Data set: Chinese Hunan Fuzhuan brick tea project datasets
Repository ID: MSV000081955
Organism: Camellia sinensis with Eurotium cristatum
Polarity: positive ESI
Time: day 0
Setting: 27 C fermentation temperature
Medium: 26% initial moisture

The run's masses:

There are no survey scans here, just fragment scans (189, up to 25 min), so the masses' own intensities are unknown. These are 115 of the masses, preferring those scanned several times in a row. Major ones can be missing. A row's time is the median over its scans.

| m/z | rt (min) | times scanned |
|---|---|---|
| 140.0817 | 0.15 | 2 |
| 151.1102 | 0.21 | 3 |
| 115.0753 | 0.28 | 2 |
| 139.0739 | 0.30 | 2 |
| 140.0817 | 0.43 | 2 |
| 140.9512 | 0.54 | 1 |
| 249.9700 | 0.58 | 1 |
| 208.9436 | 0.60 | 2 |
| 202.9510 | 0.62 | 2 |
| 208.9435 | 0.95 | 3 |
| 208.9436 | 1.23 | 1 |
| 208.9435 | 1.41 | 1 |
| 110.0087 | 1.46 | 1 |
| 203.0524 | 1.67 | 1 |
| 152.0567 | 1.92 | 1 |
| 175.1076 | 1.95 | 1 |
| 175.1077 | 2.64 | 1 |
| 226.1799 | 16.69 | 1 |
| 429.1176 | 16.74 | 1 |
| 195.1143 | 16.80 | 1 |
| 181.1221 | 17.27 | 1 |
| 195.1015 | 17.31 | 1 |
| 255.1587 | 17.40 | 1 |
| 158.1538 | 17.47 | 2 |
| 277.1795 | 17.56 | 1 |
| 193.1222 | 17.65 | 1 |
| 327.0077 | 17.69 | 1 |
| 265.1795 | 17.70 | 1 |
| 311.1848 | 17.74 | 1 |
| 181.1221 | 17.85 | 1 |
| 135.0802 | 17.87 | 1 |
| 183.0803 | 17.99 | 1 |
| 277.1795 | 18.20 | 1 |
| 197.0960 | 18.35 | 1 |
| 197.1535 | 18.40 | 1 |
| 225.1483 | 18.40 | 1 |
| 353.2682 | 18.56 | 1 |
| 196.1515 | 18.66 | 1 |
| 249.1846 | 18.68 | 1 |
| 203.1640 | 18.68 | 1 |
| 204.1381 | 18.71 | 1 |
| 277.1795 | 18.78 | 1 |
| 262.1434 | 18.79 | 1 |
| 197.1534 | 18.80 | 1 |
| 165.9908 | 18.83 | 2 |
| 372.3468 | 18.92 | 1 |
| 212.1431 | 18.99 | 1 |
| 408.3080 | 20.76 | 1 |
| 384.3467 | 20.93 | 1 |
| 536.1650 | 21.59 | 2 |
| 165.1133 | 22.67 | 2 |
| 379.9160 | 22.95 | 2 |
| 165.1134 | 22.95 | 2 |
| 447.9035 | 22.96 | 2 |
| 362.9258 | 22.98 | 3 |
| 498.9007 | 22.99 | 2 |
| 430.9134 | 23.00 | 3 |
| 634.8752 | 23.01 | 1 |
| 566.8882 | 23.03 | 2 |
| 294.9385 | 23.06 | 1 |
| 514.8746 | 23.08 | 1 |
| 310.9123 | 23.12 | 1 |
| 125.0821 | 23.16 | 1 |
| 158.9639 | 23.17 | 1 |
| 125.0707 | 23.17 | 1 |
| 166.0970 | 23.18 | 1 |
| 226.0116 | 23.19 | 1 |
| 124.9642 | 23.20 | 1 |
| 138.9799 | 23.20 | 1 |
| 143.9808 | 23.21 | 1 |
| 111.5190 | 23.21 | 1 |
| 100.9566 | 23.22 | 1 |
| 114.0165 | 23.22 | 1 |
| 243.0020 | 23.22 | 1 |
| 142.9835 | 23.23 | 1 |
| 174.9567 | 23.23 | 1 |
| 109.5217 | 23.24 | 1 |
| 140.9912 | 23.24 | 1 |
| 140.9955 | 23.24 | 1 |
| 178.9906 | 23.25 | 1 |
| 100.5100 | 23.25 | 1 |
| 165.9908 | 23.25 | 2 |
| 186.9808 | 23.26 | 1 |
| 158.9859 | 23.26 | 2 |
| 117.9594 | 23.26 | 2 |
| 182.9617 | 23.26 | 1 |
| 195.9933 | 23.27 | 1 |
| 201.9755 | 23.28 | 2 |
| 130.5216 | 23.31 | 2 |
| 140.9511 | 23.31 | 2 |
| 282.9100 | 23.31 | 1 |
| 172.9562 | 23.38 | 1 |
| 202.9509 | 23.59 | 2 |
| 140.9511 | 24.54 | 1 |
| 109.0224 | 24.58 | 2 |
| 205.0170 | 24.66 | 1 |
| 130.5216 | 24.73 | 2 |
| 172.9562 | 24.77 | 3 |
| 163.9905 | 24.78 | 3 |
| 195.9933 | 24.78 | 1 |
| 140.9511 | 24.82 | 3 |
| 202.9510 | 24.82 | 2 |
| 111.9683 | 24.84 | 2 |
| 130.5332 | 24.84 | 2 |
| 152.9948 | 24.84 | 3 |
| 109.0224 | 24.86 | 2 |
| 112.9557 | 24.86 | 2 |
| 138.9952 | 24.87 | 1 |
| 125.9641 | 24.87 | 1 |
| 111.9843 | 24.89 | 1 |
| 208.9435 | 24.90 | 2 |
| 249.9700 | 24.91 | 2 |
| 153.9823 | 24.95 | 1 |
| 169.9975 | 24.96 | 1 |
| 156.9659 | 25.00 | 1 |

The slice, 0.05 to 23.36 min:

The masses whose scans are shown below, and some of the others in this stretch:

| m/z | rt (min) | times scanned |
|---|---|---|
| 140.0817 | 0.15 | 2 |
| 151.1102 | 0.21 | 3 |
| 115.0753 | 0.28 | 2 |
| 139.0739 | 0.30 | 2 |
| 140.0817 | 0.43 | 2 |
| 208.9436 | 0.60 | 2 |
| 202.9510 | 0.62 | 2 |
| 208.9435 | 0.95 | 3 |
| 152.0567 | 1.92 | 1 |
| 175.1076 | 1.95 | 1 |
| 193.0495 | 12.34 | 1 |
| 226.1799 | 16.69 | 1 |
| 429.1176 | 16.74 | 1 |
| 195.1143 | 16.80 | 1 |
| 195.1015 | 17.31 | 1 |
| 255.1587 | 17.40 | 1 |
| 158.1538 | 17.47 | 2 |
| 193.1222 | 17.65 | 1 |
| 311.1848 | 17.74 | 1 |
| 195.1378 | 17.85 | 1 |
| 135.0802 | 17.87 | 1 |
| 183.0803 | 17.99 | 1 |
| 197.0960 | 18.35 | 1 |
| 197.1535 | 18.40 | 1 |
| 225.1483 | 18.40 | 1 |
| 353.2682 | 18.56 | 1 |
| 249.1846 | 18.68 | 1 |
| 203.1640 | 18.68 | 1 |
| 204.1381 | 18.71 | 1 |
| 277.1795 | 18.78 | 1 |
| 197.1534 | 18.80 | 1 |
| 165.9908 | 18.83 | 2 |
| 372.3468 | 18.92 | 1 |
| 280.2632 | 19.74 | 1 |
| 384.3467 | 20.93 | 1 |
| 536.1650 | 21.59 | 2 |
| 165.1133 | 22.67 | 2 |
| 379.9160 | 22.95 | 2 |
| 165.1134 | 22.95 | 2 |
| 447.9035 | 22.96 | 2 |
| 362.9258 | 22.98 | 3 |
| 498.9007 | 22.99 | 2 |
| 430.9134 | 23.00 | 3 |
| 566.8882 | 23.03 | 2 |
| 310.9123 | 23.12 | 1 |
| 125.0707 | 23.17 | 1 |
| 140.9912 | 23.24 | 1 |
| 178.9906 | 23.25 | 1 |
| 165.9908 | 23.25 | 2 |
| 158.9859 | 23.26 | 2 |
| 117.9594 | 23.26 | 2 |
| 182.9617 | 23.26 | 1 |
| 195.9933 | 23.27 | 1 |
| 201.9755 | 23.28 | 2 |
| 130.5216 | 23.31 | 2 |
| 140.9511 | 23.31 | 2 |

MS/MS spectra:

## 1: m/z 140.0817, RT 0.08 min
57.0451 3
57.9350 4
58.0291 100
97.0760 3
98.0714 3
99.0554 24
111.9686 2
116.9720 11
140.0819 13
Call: Composition C6H10N3O+; not identified further.
Peak formulas, by exact mass:
  58.0291: C2H4NO+ (loss of C4H6N2)
  99.0554: C4H7N2O+ (loss of C2H3N)
  140.0819: precursor

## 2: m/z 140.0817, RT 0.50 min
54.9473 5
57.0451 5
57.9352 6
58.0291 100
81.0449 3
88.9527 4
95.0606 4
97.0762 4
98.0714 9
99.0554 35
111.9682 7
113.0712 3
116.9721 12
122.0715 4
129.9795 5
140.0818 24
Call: Composition C6H10N3O+; not identified further.
Peak formulas, by exact mass:
  57.0451: C2H5N2+ (loss of C4H5NO)
  58.0291: C2H4NO+ (loss of C4H6N2)
  97.0762: C5H9N2+ (loss of HNCO)
  98.0714: C4H8N3+ (loss of C2H2O)
  99.0554: C4H7N2O+ (loss of C2H3N)
  122.0715: C6H8N3+ (loss of H2O)
  140.0818: precursor

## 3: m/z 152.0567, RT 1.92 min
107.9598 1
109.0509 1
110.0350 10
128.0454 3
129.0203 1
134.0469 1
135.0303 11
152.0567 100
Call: [M+H]+, C5H5N5O, Nc1nc(=O)c2[nH]cnc2[nH]1, guanine [level 2].
Peak formulas, by exact mass:
  109.0509: C4H5N4+ (loss of HNCO)
  110.0350: C4H4N3O+ (loss of CH2N2)
  134.0469: C5H4N5+ (loss of H2O)
  135.0303: C5H3N4O+ (loss of NH3)
  152.0567: precursor

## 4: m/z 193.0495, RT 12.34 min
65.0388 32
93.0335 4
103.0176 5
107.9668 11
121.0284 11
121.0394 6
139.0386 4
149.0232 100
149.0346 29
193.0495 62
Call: Composition C10H9O4+; not identified further.
Peak formulas, by exact mass:
  65.0388: C5H5+ (loss of C5H4O4)
  121.0284: C7H5O2+ (loss of C3H4O2)
  149.0232: C8H5O3+ (loss of C2H4O)
  193.0495: precursor

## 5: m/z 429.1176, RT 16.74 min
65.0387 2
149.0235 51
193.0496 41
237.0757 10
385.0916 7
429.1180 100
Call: Composition C22H21O9+; not identified further.
Peak formulas, by exact mass:
  149.0235: C8H5O3+
  193.0496: C10H9O4+
  237.0757: C12H13O5+ (loss of C10H8O4)
  385.0916: C20H17O8+ (loss of C2H4O)
  429.1180: precursor

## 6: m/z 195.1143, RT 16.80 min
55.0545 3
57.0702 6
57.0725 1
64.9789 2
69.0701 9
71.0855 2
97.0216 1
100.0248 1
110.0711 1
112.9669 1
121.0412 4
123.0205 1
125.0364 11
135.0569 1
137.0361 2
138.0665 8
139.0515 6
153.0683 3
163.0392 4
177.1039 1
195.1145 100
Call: Ion C8H20O3P+, likely [M+H]+ of C8H19O3P; structure open.
Peak formulas, by exact mass:
  55.0545: C4H7+
  57.0702: C4H9+ (loss of C4H11O3P)
  69.0701: C5H9+
  71.0855: C5H11+ (loss of C3H9O3P)
  123.0205: C3H8O3P+ (loss of C5H12)
  125.0364: C3H10O3P+ (loss of C5H10)
  137.0361: C4H10O3P+ (loss of C4H10)
  139.0515: C4H12O3P+ (loss of C4H8)
  153.0683: C5H14O3P+ (loss of C3H6)
  195.1145: precursor
Chance of each structure for C8H19O3P [M+H]+:
  Octylphosphonic acid, CCCCCCCCP(=O)(O)O (0.27)
  6-methylheptylphosphonic acid, CC(C)CCCCCP(=O)(O)O (0.03)
  none of these (0.70)

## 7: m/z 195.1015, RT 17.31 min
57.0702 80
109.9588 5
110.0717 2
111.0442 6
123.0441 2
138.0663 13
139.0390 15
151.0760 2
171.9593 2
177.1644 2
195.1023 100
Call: Ion C11H15O3+, likely [M+H]+ of C11H14O3; structure open.
Peak formulas, by exact mass:
  57.0702: C4H9+ (loss of C7H6O3)
  111.0442: C6H7O2+ (loss of C5H8O)
  139.0390: C7H7O3+ (loss of C4H8)
  195.1023: precursor

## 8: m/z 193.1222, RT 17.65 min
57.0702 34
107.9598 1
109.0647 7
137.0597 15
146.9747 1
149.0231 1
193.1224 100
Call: Ion C12H17O2+, likely [M+H]+ of C12H16O2; structure open.
Peak formulas, by exact mass:
  57.0702: C4H9+ (loss of C8H8O2)
  109.0647: C7H9O+ (loss of C5H8O)
  137.0597: C8H9O2+ (loss of C4H8)
  193.1224: precursor
Chance of each structure for C12H16O2 [M+H]+:
  3-tert-butyl-4-methoxybenzaldehyde, COc1ccc(C=O)cc1C(C)(C)C (0.10)
  5-tert-butyl-2-methoxybenzaldehyde, COc1ccc(C(C)(C)C)cc1C=O (0.05)
  none of these (0.85)

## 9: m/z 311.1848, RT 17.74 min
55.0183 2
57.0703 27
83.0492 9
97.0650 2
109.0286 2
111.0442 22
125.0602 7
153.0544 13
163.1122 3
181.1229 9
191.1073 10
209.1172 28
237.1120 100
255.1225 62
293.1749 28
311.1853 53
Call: Composition C17H27O5+; not identified further.
Peak formulas, by exact mass:
  57.0703: C4H9+
  83.0492: C5H7O+
  111.0442: C6H7O2+
  125.0602: C7H9O2+ (loss of C10H18O3)
  153.0544: C8H9O3+ (loss of C9H18O2)
  181.1229: C11H17O2+ (loss of C6H10O3)
  191.1073: C12H15O2+ (loss of C5H12O3)
  209.1172: C12H17O3+ (loss of C5H10O2)
  237.1120: C13H17O4+ (loss of C4H10O)
  255.1225: C13H19O5+ (loss of C4H8)
  293.1749: C17H25O4+ (loss of H2O)
  311.1853: precursor

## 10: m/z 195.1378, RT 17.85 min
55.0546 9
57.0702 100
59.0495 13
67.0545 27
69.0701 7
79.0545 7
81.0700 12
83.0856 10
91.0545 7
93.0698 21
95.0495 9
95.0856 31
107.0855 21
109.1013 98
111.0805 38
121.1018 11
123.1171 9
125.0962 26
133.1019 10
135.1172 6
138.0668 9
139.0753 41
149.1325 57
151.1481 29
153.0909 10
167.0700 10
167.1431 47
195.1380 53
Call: Composition C12H19O2+; not identified further.
Peak formulas, by exact mass:
  55.0546: C4H7+ (loss of C8H12O2)
  57.0702: C4H9+ (loss of C8H10O2)
  59.0495: C3H7O+ (loss of C9H12O)
  67.0545: C5H7+ (loss of C7H12O2)
  69.0701: C5H9+ (loss of C7H10O2)
  79.0545: C6H7+ (loss of C6H12O2)
  81.0700: C6H9+ (loss of C6H10O2)
  83.0856: C6H11+ (loss of C6H8O2)
  91.0545: C7H7+ (loss of C5H12O2)
  93.0698: C7H9+ (loss of C5H10O2)
  95.0495: C6H7O+ (loss of C6H12O)
  95.0856: C7H11+ (loss of C5H8O2)
  107.0855: C8H11+ (loss of C4H8O2)
  109.1013: C8H13+ (loss of C4H6O2)
  111.0805: C7H11O+ (loss of C5H8O)
  121.1018: C9H13+ (loss of C3H6O2)
  123.1171: C9H15+ (loss of C3H4O2)
  125.0962: C8H13O+ (loss of C4H6O)
  133.1019: C10H13+ (loss of C2H6O2)
  135.1172: C10H15+ (loss of C2H4O2)
  139.0753: C8H11O2+ (loss of C4H8)
  149.1325: C11H17+ (loss of CH2O2)
  151.1481: C11H19+ (loss of CO2)
  153.0909: C9H13O2+ (loss of C3H6)
  167.1431: C11H19O+ (loss of CO)
  195.1380: precursor

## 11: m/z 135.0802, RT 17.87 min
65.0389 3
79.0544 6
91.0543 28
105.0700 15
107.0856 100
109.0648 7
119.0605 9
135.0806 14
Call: Composition C9H11O+; not identified further. Likely class: Benzene and substituted derivatives.
Peak formulas, by exact mass:
  79.0544: C6H7+ (loss of C3H4O)
  91.0543: C7H7+ (loss of C2H4O)
  105.0700: C8H9+ (loss of CH2O)
  107.0856: C8H11+ (loss of CO)
  109.0648: C7H9O+ (loss of C2H2)
  135.0806: precursor

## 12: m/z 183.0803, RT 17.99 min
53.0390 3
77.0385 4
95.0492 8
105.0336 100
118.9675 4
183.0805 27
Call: Composition C13H11O+; not identified further.
Peak formulas, by exact mass:
  95.0492: C6H7O+ (loss of C7H4)
  105.0336: C7H5O+ (loss of C6H6)
  183.0805: precursor

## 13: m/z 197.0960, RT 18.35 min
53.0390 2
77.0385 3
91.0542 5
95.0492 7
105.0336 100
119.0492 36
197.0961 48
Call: Ion C14H13O+, likely [M+H]+ of C14H12O; structure open.
Peak formulas, by exact mass:
  91.0542: C7H7+ (loss of C7H6O)
  95.0492: C6H7O+ (loss of C8H6)
  105.0336: C7H5O+ (loss of C7H8)
  119.0492: C8H7O+ (loss of C6H6)
  197.0961: precursor
Chance of each structure for C14H12O [M+H]+:
  4-Methylbenzophenone, Cc1ccc(C(=O)c2ccccc2)cc1 (0.49)
  (3-methylphenyl)-phenylmethanone, Cc1cccc(C(=O)c2ccccc2)c1 (0.05)
  (6-methylidenecyclohexa-2,4-dien-1-ylidene)-phenylmethanol, C=c1ccccc1=C(O)c1ccccc1 (0.03)
  none of these (0.43)

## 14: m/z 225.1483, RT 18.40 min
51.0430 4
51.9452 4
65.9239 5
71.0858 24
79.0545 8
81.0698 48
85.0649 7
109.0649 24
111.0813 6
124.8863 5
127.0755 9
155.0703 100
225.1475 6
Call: Composition C13H21O3+; not identified further.
Peak formulas, by exact mass:
  71.0858: C5H11+ (loss of C8H10O3)
  79.0545: C6H7+ (loss of C7H14O3)
  81.0698: C6H9+ (loss of C7H12O3)
  85.0649: C5H9O+ (loss of C8H12O2)
  109.0649: C7H9O+ (loss of C6H12O2)
  111.0813: C7H11O+ (loss of C6H10O2)
  127.0755: C7H11O2+ (loss of C6H10O)
  155.0703: C8H11O3+ (loss of C5H10)
  225.1475: precursor

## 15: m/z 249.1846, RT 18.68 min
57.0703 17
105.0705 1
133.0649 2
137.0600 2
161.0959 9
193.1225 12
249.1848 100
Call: Composition C16H25O2+; not identified further.
Peak formulas, by exact mass:
  57.0703: C4H9+ (loss of C12H16O2)
  105.0705: C8H9+ (loss of C8H16O2)
  133.0649: C9H9O+ (loss of C7H16O)
  137.0600: C8H9O2+ (loss of C8H16)
  161.0959: C11H13O+ (loss of C5H12O)
  193.1225: C12H17O2+ (loss of C4H8)
  249.1848: precursor

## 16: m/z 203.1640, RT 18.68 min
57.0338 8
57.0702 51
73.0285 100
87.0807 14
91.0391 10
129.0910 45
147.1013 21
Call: Ion C11H23O3+, likely [M+H]+ of C11H22O3; structure open.
Peak formulas, by exact mass:
  57.0338: C3H5O+ (loss of C8H18O2)
  57.0702: C4H9+ (loss of C7H14O3)
  73.0285: C3H5O2+ (loss of C8H18O)
  87.0807: C5H11O+ (loss of C6H12O2)
  91.0391: C3H7O3+ (loss of C8H16)
  129.0910: C7H13O2+ (loss of C4H10O)
  147.1013: C7H15O3+ (loss of C4H8)
Chance of each structure for C11H22O3 [M+H]+:
  butyl 3-butoxypropanoate, CCCCOCCC(=O)OCCCC (0.07)
  2,3-dibutoxypropanal, CCCCOCC(C=O)OCCCC (0.04)
  1,1-dibutoxypropan-2-one, CCCCOC(OCCCC)C(C)=O (0.04)
  1,3-dibutoxypropan-2-one, CCCCOCC(=O)COCCCC (in silico) (0.04)
  none of these (0.81)

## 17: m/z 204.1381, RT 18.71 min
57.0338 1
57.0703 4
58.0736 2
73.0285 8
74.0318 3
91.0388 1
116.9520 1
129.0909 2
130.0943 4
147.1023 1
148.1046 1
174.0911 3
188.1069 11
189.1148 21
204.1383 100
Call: Composition C13H18NO+; not identified further.
Peak formulas, by exact mass:
  57.0703: C4H9+ (loss of C9H9NO)
  174.0911: C11H12NO+ (loss of C2H6)
  188.1069: C12H14NO+ (loss of CH4)
  189.1148: C12H15NO+•
  204.1383: precursor

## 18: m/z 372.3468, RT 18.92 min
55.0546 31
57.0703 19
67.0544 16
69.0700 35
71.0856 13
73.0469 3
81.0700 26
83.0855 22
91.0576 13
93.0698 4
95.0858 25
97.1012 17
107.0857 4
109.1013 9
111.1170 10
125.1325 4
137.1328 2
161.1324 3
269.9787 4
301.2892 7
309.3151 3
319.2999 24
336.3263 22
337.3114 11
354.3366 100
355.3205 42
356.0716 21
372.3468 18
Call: Ion C22H46NO3+, likely [M+H]+ of C22H45NO3; structure open.
Peak formulas, by exact mass:
  55.0546: C4H7+
  57.0703: C4H9+
  67.0544: C5H7+
  69.0700: C5H9+
  71.0856: C5H11+
  81.0700: C6H9+
  83.0855: C6H11+
  93.0698: C7H9+
  95.0858: C7H11+
  97.1012: C7H13+
  109.1013: C8H13+
  111.1170: C8H15+
  301.2892: C22H37+
  319.2999: C22H39O+ (loss of 2 H2O + NH3)
  336.3263: C22H42NO+ (loss of 2 H2O)
  337.3114: C22H41O2+ (loss of H2O + NH3)
  354.3366: C22H44NO2+ (loss of H2O)
  355.3205: C22H43O3+ (loss of NH3)
  372.3468: precursor

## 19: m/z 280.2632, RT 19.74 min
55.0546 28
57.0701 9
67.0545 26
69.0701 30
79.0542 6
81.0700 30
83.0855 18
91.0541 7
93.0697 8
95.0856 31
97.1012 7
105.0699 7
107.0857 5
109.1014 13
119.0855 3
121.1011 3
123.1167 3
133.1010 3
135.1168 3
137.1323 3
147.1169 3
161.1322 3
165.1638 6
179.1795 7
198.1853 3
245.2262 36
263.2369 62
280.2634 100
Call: Composition C18H34NO+; not identified further.
Peak formulas, by exact mass:
  55.0546: C4H7+
  57.0701: C4H9+
  67.0545: C5H7+
  69.0701: C5H9+
  79.0542: C6H7+
  81.0700: C6H9+ (loss of C12H25NO)
  83.0855: C6H11+ (loss of C12H23NO)
  91.0541: C7H7+
  93.0697: C7H9+ (loss of C11H25NO)
  95.0856: C7H11+ (loss of C11H23NO)
  97.1012: C7H13+ (loss of C11H21NO)
  105.0699: C8H9+
  107.0857: C8H11+ (loss of C10H23NO)
  109.1014: C8H13+ (loss of C10H21NO)
  119.0855: C9H11+
  121.1011: C9H13+ (loss of C9H21NO)
  123.1167: C9H15+ (loss of C9H19NO)
  133.1010: C10H13+
  135.1168: C10H15+ (loss of C8H19NO)
  137.1323: C10H17+ (loss of C8H17NO)
  147.1169: C11H15+
  165.1638: C12H21+ (loss of C6H13NO)
  179.1795: C13H23+ (loss of C5H11NO)
  198.1853: C12H24NO+ (loss of C6H10)
  245.2262: C18H29+ (loss of H2O + NH3)
  263.2369: C18H31O+ (loss of NH3)
  280.2634: precursor

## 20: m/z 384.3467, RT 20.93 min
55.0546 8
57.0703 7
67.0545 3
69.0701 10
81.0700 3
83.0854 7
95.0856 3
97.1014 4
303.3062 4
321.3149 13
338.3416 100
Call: Ion C23H46NO3+, likely [M+H]+ of C23H45NO3; structure open.
Peak formulas, by exact mass:
  55.0546: C4H7+
  57.0703: C4H9+
  69.0701: C5H9+
  83.0854: C6H11+
  97.1014: C7H13+
  321.3149: C22H41O+ (loss of CH5NO2)
  338.3416: C22H44NO+ (loss of CH2O2)

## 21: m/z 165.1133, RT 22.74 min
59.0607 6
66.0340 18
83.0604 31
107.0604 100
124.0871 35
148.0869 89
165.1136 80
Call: Composition C8H13N4+; not identified further.
Peak formulas, by exact mass:
  59.0607: C2H7N2+ (loss of C6H6N2)
  66.0340: C4H4N+ (loss of C4H9N3)
  83.0604: C4H7N2+ (loss of C4H6N2)
  107.0604: C6H7N2+ (loss of C2H6N2)
  124.0871: C6H10N3+ (loss of C2H3N)
  148.0869: C8H10N3+ (loss of NH3)
  165.1136: precursor

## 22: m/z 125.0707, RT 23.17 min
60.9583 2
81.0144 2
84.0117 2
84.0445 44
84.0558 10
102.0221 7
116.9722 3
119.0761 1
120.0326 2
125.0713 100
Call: Composition C6H9N2O+; not identified further.
Peak formulas, by exact mass:
  84.0445: C4H6NO+ (loss of C2H3N)
  125.0713: precursor

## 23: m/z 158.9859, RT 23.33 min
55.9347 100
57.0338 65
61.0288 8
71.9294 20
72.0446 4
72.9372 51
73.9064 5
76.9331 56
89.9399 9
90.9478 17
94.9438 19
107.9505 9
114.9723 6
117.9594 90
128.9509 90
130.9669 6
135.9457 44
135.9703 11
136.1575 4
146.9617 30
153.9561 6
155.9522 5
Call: Likely inorganic or metal-containing ion.

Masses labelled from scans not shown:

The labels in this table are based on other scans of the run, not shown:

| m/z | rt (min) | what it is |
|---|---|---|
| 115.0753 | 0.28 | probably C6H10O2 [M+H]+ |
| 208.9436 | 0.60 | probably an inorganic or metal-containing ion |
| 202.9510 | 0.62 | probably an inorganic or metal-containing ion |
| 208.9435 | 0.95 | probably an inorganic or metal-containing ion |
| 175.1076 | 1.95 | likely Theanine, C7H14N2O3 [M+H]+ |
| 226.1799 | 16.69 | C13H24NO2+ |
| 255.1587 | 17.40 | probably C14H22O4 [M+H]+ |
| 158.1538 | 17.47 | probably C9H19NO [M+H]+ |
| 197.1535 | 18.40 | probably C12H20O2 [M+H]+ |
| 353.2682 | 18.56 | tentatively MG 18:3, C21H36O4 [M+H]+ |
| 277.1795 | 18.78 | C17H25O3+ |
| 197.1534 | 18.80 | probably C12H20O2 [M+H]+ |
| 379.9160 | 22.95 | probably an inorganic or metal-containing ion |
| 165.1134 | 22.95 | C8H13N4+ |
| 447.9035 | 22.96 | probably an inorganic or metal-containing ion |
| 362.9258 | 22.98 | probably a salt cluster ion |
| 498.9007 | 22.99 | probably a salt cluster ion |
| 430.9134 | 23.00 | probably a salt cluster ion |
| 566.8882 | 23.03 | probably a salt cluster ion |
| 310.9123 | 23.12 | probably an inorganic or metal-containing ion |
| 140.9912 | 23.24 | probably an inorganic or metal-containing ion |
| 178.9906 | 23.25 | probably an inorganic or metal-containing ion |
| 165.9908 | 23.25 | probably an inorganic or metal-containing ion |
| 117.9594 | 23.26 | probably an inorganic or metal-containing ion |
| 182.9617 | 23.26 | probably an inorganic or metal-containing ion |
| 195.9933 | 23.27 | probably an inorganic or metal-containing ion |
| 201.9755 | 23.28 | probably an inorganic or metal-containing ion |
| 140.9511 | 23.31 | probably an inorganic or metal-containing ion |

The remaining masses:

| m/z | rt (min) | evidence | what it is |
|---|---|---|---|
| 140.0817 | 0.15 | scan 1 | C6H10N3O+ |
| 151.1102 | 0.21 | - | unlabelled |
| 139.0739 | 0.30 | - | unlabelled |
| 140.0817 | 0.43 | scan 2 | C6H10N3O+ |
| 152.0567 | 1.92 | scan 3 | putatively guanine, C5H5N5O [M+H]+ |
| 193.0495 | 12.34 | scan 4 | C10H9O4+ |
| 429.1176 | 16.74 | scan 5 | C22H21O9+ |
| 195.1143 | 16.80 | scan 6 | probably C8H19O3P [M+H]+ |
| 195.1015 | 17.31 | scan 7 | probably C11H14O3 [M+H]+ |
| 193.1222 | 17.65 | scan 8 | probably C12H16O2 [M+H]+ |
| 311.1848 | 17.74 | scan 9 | C17H27O5+ |
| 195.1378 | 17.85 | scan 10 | C12H19O2+ |
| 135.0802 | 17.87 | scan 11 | C9H11O+ |
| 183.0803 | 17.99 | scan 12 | C13H11O+ |
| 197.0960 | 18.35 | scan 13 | probably C14H12O [M+H]+ |
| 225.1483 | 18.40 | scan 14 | C13H21O3+ |
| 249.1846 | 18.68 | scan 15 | C16H25O2+ |
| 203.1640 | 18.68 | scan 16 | probably C11H22O3 [M+H]+ |
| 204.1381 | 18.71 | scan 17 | C13H18NO+ |
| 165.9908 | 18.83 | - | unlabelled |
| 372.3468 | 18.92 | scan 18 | probably C22H45NO3 [M+H]+ |
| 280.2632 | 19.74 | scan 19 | C18H34NO+ |
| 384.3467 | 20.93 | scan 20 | probably C23H45NO3 [M+H]+ |
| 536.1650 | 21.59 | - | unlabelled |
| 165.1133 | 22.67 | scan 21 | C8H13N4+ |
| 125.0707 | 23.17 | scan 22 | C6H9N2O+ |
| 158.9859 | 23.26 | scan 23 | probably an inorganic or metal-containing ion |
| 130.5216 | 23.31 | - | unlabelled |